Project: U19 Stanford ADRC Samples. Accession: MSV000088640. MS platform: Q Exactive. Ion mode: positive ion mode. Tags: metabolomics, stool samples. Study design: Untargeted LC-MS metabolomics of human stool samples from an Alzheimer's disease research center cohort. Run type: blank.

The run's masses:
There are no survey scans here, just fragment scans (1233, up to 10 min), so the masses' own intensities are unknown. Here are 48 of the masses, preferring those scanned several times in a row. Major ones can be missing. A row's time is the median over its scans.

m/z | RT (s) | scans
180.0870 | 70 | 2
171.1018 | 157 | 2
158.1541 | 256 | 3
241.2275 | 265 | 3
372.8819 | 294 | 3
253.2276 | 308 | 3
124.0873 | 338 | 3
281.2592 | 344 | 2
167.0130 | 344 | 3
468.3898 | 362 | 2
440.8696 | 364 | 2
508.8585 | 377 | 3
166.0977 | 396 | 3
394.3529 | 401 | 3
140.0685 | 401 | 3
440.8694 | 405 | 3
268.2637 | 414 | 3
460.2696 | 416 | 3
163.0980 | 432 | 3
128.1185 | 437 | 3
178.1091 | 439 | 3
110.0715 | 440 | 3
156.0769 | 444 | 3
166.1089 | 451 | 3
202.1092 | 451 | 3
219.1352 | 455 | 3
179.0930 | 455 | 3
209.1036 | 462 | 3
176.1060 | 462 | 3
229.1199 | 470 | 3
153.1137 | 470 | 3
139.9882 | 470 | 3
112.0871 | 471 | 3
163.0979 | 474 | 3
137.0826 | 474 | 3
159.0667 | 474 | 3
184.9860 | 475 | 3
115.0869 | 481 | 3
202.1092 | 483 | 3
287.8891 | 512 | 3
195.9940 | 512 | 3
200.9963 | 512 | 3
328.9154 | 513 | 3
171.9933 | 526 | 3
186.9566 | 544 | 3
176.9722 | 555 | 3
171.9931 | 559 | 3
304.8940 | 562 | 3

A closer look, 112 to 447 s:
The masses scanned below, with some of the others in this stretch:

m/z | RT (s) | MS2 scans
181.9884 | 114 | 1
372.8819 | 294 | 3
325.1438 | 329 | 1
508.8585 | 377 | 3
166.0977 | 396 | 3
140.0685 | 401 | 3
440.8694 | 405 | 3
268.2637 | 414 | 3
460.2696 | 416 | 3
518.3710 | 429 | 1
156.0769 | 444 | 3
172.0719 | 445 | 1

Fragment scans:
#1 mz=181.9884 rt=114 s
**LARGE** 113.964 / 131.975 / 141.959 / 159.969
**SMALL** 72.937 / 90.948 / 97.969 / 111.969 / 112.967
Reads as inorganic or metal-containing ion.

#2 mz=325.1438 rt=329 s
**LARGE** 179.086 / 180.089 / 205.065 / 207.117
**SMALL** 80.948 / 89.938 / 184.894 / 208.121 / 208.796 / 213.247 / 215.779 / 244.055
C20H21O4+; most likely C20H20O4 as [M+H]+. No structure assigned. A better scan would help confirm this.
Peak formulas, by exact mass:
  179.086: C14H11+ (C6H10O4 lost)
  205.065: C15H9O+ (C5H12O3 lost)
  207.117: C16H15+ (C4H6O4 lost)

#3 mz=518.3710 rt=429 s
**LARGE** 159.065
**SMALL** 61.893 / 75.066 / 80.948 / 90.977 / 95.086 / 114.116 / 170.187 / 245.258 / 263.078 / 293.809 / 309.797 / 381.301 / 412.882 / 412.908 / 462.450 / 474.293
C27H52NO8+; most likely C27H48O8 as [M+NH4]+. No structure assigned. A better scan would help confirm this.
Peak formulas, by exact mass:
  95.086: C7H11+
  159.065: C7H11O4+
  263.078: C10H15O8+
  381.301: C23H41O4+ (C4H11NO4 lost)
Structure candidates for C27H48O8 [M+NH4]+, most likely first:
  2,3-diacetyloxypropyl 12-acetyloxyoctadecanoate, CCCCCCC(CCCCCCCCCCC(=O)OCC(COC(C)=O)OC(C)=O)OC(C)=O, p=18%
  1,3-diacetyloxypropan-2-yl 10-acetyloxyoctadecanoate, CCCCCCCCC(CCCCCCCCC(=O)OC(COC(C)=O)COC(C)=O)OC(C)=O, p=6%
  CCCCCCCC(CCCCCCCCCC(=O)OCC(COC(C)=O)OC(C)=O)OC(C)=O, p=5%
  2,3-diacetyloxypropyl 10-acetyloxyoctadecanoate, CCCCCCCCC(CCCCCCCCC(=O)OCC(COC(C)=O)OC(C)=O)OC(C)=O, p=5%
  2,3-diacetyloxypropyl 9-acetyloxyoctadecanoate, CCCCCCCCCC(CCCCCCCC(=O)OCC(COC(C)=O)OC(C)=O)OC(C)=O, p=4%
  not listed, p=62%

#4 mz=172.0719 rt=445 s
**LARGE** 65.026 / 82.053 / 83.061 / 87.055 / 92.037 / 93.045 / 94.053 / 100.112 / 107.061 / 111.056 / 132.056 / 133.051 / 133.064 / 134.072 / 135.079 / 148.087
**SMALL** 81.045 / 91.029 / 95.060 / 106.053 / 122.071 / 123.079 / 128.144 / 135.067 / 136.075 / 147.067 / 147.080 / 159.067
C6H10N3O3+; most likely C6H9N3O3 as [M+H]+. No structure assigned. Some main peaks are unassigned, so the spectrum may be mixed.

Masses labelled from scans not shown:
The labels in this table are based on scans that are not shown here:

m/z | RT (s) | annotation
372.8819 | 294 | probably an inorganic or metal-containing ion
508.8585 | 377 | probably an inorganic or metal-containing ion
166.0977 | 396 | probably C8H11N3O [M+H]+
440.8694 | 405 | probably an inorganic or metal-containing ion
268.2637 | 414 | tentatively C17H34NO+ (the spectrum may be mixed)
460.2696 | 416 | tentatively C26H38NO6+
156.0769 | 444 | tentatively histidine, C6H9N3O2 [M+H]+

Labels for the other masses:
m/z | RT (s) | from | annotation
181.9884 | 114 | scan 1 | probably an inorganic or metal-containing ion
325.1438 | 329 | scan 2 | probably C20H20O4 [M+H]+
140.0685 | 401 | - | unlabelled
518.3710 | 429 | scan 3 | probably C27H48O8 [M+NH4]+
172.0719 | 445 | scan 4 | probably C6H9N3O3 [M+H]+ (the spectrum may be mixed)